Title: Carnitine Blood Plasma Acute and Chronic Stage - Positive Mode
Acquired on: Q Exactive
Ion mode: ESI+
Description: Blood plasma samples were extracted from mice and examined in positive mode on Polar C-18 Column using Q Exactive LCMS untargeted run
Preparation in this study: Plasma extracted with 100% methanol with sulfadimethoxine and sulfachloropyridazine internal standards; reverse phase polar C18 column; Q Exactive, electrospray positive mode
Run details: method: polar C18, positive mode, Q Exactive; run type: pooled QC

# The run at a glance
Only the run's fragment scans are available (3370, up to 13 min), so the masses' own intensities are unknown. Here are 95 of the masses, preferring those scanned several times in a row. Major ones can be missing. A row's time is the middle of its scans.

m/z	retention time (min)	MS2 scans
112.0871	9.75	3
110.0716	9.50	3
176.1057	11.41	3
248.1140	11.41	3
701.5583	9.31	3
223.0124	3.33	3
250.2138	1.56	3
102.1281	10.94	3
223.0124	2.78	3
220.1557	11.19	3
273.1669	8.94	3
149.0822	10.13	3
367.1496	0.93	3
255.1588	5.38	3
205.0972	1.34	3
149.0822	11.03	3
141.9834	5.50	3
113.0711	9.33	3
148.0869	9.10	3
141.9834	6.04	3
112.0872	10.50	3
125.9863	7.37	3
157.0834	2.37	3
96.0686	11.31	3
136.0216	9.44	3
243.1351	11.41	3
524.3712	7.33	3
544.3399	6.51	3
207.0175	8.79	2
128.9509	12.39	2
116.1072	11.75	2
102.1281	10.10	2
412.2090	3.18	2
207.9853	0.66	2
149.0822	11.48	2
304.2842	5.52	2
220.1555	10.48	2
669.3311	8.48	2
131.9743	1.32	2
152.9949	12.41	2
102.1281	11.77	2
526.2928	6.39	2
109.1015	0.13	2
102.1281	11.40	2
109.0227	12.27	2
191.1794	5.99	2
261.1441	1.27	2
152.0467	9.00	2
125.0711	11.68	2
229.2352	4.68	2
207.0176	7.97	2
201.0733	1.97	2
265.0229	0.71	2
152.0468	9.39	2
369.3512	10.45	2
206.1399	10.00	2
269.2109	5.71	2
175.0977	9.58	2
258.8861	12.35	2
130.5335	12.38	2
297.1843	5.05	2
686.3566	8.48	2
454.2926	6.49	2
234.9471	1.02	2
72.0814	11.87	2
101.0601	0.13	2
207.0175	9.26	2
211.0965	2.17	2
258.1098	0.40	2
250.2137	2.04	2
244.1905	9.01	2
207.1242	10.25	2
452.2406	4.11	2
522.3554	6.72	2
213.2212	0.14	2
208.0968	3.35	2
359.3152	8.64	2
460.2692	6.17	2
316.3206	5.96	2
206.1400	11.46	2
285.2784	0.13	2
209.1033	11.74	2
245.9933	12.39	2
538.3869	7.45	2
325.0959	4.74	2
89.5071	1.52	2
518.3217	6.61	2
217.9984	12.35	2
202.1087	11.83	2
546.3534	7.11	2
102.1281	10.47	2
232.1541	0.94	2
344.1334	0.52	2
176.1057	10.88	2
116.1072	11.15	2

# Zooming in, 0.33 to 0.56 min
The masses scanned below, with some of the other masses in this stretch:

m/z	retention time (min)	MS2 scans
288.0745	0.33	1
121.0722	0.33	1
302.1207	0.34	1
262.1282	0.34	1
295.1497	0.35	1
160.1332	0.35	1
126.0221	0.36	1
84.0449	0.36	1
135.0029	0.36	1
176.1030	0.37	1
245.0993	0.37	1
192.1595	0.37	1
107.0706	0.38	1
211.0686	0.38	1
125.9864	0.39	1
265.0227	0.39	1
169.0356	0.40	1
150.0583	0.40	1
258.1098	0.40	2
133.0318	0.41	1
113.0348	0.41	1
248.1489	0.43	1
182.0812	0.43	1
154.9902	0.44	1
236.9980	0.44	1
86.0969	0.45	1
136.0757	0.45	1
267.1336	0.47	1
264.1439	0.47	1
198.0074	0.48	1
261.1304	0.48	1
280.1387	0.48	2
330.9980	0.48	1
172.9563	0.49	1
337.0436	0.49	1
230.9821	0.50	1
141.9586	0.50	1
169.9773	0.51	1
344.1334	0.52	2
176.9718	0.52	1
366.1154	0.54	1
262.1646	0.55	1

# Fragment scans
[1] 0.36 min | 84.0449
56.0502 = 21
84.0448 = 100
C4H6NO+; most likely C4H5NO as [M+H]+. No structure assigned. Estimated probability 0.80.
Annotated peaks:
  84.0448 = C4H6NO+ (precursor)
  56.0502 = C3H6N+ loss of CO

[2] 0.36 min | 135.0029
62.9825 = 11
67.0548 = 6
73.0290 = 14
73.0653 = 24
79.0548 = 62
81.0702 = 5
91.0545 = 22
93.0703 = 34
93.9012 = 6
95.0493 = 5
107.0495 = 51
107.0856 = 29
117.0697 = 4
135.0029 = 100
No formula scored well. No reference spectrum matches.

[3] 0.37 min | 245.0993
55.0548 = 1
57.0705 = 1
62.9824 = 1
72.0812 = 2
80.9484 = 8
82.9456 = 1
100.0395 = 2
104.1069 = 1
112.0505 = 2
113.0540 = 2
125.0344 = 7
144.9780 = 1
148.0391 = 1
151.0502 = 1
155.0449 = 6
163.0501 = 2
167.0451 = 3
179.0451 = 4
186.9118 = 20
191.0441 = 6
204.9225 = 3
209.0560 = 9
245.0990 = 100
Ion formula probably C9H18NaO6+. Another ion of the same compound would help confirm this.

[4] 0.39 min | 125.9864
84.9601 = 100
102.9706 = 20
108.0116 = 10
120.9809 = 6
Probably not a sample metabolite as such: calcium adduct ion, CaC3H4NO2+. Estimated probability 0.65.

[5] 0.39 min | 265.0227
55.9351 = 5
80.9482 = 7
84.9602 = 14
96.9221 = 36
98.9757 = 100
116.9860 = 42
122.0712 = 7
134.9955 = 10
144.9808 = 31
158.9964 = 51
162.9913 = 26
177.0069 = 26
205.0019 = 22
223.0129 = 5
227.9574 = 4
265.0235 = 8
Probably not a sample metabolite as such: calcium adduct ion, CaC7H13O8+. Estimated probability 0.92.

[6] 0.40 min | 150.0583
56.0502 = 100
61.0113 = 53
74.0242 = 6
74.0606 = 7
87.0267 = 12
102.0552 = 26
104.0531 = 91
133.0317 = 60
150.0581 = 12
Level 2: Methionine | C5H11NO2S | [M+H]+ | C(CC(N)C(=O)O)SC Isomers are not excluded. Compound class: Carboxylic acids and derivatives.
Annotated peaks:
  150.0581 = C5H12NO2S+ (precursor)
  133.0317 = C5H9O2S+ loss of NH3
  104.0531 = C4H10NS+ loss of CH2O2
  102.0552 = C4H8NO2+ loss of CH4S
  87.0267 = C4H7S+ loss of CH5NO2
  74.0606 = C3H8NO+ loss of C2H4OS
  74.0242 = C2H4NO2+ loss of C3H8S
  61.0113 = C2H5S+ loss of C3H7NO2
  56.0502 = C3H6N+ loss of C2H6O2S

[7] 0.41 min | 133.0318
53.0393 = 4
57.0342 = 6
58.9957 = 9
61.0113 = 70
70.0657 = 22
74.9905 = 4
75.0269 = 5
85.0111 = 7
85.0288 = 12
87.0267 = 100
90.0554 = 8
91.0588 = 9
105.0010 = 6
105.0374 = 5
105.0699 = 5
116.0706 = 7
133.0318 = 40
Comes out with scan 6, and the two masses fit one molecule, C5H11NO2S, as [M+H]+ there and [M+H-NH3]+ here. Going by this scan only: Losses from the precursor: CH2O2 to 87.0267, CH4S to 85.0288. Low-mass fragments fit 85.0288 C4H5O2+, 57.0342 C3H5O+. No formula scored well. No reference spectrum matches.

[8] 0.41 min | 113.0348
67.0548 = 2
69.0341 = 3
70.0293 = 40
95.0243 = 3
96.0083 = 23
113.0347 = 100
Likely Uracil, O=c1cc[nH]c(=O)[nH]1 (C4H4N2O2, [M+H]+). Estimated probability 0.78. Likely class: Diazines.
Annotated peaks:
  113.0347 = C4H5N2O2+ (precursor)
  96.0083 = C4H2NO2+ loss of NH3
  95.0243 = C4H3N2O+ loss of H2O
  70.0293 = C3H4NO+ loss of HNCO
Ranked candidates for C4H4N2O2 [M+H]+:
  Uracil, O=c1cc[nH]c(=O)[nH]1, p=0.78
  none of these, p=0.22

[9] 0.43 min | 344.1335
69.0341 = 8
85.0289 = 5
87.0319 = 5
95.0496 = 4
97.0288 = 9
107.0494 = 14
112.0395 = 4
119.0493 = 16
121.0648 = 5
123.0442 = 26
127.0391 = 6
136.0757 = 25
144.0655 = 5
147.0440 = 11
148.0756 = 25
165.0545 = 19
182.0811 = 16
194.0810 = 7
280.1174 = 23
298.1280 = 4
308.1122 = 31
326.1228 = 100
C15H22NO8+; most likely C15H21NO8 as [M+H]+. No structure assigned. Estimated probability 0.99. Likely class: Carboxylic acids and derivatives.
Annotated peaks:
  326.1228 = C15H20NO7+ loss of H2O
  308.1122 = C15H18NO6+ loss of 2 H2O
  298.1280 = C14H20NO6+ loss of CH2O2
  280.1174 = C14H18NO5+ loss of CH2O2 + H2O
  194.0810 = C10H12NO3+
  182.0811 = C9H12NO3+
  165.0545 = C9H9O3+
  148.0756 = C9H10NO+
  147.0440 = C9H7O2+
  144.0655 = C6H10NO3+
  136.0757 = C8H10NO+
  127.0391 = C6H7O3+
  123.0442 = C7H7O2+
  121.0648 = C8H9O+
  119.0493 = C8H7O+
  112.0395 = C5H6NO2+
  107.0494 = C7H7O+
  97.0288 = C5H5O2+
  95.0496 = C6H7O+
  85.0289 = C4H5O2+
  69.0341 = C4H5O+
Ranked candidates for C15H21NO8 [M+H]+:
  N-(1-deoxy-fructopyranos-1-yl)-tyrosine betaine, O=C(O)C(Cc1ccc(O)cc1)NCC1(O)OCC(O)C(O)C1O, p=0.18
  N-Fructosyl tyrosine, O=C(O)C(Cc1ccc(O)cc1)NCC1(O)OC(CO)C(O)C1O, p=0.17
  O=C(O)C(Cc1ccc(O)cc1)NCC(=O)C(O)C(O)C(O)CO, p=0.03
  none of these, p=0.62

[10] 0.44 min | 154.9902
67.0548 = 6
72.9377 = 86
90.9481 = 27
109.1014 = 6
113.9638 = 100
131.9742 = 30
Reads as inorganic or metal-containing ion. Estimated probability 0.80.

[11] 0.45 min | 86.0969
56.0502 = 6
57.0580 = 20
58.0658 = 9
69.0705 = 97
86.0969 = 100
C5H12N+; most likely C5H11N as [M+H]+. No structure assigned. Estimated probability 0.82.
Annotated peaks:
  86.0969 = C5H12N+ (precursor)
  69.0705 = C5H9+ loss of NH3
  58.0658 = C3H8N+ loss of C2H4
  56.0502 = C3H6N+ loss of C2H6

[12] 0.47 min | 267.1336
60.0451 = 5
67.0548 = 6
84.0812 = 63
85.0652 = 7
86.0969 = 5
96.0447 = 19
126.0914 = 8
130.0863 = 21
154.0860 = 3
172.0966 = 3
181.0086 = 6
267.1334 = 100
C13H19N2O4+; most likely C13H18N2O4 as [M+H]+. No structure assigned. Estimated probability 0.72.
Annotated peaks:
  267.1334 = C13H19N2O4+ (precursor)
  172.0966 = C8H14NO3+ loss of C5H5NO
  154.0860 = C8H12NO2+
  130.0863 = C6H12NO2+
  126.0914 = C7H12NO+
  96.0447 = C5H6NO+
  86.0969 = C5H12N+
  85.0652 = C5H9O+
  84.0812 = C5H10N+
  67.0548 = C5H7+
  60.0451 = C2H6NO+
Ranked candidates for C13H18N2O4 [M+H]+:
  CC(=O)NC(CCCCn1ccc(=O)cc1)C(=O)O (in silico), p=0.12
  CC(=O)NC(CCCC[n+]1cccc(O)c1)C(=O)[O-] (in silico), p=0.03
  none of these, p=0.85

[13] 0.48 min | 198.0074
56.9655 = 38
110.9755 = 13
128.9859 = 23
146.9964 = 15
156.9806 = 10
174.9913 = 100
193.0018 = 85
Probably not a sample metabolite as such: calcium adduct ion, CaC6H8NO4+. Estimated probability 0.94.

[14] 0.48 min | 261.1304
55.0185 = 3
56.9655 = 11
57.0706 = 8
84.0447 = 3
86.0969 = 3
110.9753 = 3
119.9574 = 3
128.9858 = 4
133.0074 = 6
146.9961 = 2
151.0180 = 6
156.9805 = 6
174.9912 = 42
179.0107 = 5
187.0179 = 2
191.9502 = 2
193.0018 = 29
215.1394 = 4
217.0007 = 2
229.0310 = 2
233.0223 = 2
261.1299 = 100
Ion formula probably C10H22NaO6+. Another ion of the same compound would help confirm this.

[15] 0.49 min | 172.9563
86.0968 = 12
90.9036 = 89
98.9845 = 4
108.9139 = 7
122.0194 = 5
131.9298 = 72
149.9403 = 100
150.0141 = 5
Reads as inorganic or metal-containing ion. Estimated probability 0.80.

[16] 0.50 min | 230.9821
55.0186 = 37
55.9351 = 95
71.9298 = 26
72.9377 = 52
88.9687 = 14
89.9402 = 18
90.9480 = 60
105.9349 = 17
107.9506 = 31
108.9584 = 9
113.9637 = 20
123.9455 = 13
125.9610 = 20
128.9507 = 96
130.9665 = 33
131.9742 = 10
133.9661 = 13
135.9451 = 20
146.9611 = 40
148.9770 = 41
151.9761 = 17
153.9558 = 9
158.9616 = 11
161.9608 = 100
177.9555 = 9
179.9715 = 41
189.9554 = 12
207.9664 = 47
Reads as inorganic or metal-containing ion. Estimated probability 0.80.

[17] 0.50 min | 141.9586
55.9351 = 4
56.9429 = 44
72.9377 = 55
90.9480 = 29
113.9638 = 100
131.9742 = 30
Reads as inorganic or metal-containing ion. Estimated probability 0.80.

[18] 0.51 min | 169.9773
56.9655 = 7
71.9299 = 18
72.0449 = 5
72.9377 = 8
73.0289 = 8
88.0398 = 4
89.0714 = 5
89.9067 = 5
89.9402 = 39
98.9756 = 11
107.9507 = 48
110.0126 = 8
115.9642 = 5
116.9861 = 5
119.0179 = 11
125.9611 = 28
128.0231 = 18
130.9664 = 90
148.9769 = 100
Reads as inorganic or metal-containing ion. Estimated probability 0.80.

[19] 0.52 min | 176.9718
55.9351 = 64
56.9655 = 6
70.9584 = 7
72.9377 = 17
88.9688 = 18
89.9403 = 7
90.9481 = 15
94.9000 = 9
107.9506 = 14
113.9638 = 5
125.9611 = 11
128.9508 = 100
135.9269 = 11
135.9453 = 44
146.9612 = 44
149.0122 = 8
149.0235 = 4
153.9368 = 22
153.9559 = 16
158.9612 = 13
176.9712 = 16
Reads as inorganic or metal-containing ion. Estimated probability 0.80.

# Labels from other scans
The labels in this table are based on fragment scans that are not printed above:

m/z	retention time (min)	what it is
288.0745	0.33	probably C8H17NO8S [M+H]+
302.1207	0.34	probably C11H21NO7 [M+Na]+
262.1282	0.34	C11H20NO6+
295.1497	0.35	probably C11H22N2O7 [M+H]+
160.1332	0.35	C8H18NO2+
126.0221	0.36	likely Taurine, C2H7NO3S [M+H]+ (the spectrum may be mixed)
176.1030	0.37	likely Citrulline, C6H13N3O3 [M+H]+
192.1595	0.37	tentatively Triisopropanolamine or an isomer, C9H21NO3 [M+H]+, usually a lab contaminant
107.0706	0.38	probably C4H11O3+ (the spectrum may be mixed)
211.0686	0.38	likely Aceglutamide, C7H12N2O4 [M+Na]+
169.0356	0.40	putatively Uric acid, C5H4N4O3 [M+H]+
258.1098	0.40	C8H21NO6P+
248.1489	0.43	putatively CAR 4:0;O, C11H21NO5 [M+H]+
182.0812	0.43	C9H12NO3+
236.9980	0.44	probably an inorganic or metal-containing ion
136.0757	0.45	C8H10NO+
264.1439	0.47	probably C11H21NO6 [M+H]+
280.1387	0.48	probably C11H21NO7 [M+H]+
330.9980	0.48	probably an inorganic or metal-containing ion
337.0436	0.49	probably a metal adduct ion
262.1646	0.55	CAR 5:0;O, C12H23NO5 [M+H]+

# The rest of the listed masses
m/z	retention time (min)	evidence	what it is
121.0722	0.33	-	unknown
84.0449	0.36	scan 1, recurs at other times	probably C4H5NO [M+H]+ (perhaps background, or a peak's tail)
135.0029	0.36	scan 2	unknown
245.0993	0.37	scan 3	tentatively C9H18NaO6+
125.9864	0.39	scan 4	probably a calcium adduct ion
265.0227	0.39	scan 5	probably a calcium adduct ion
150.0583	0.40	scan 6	putatively Methionine, C5H11NO2S [M+H]+
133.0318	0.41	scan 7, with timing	probably [M+H-NH3]+ of the molecule that gives 150.0583 (putatively Methionine)
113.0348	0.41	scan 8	likely Uracil, C4H4N2O2 [M+H]+
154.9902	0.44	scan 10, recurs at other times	probably an inorganic or metal-containing ion (perhaps background, or a peak's tail)
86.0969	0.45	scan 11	probably C5H11N [M+H]+
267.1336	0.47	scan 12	probably C13H18N2O4 [M+H]+
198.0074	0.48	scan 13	probably a calcium adduct ion
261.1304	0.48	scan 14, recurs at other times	tentatively C10H22NaO6+ (perhaps background, or a peak's tail)
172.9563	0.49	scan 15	probably an inorganic or metal-containing ion
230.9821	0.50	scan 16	probably an inorganic or metal-containing ion
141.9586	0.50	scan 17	probably an inorganic or metal-containing ion
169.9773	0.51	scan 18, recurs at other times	probably an inorganic or metal-containing ion (perhaps background, or a peak's tail)
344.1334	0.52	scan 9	probably C15H21NO8 [M+H]+
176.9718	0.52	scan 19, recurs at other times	probably an inorganic or metal-containing ion (perhaps background, or a peak's tail)
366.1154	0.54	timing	probably [M+Na]+ of the molecule that gives 344.1334 (C15H21NO8)

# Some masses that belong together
- At 0.40 min, 2 masses probably come from one molecule, putatively Methionine (C5H11NO2S): 150.0583 [M+H]+ and 133.0318 [M+H-NH3]+.
- At 0.52 min, 2 masses probably come from one molecule, C15H21NO8: 344.1334 [M+H]+ and 366.1154 [M+Na]+.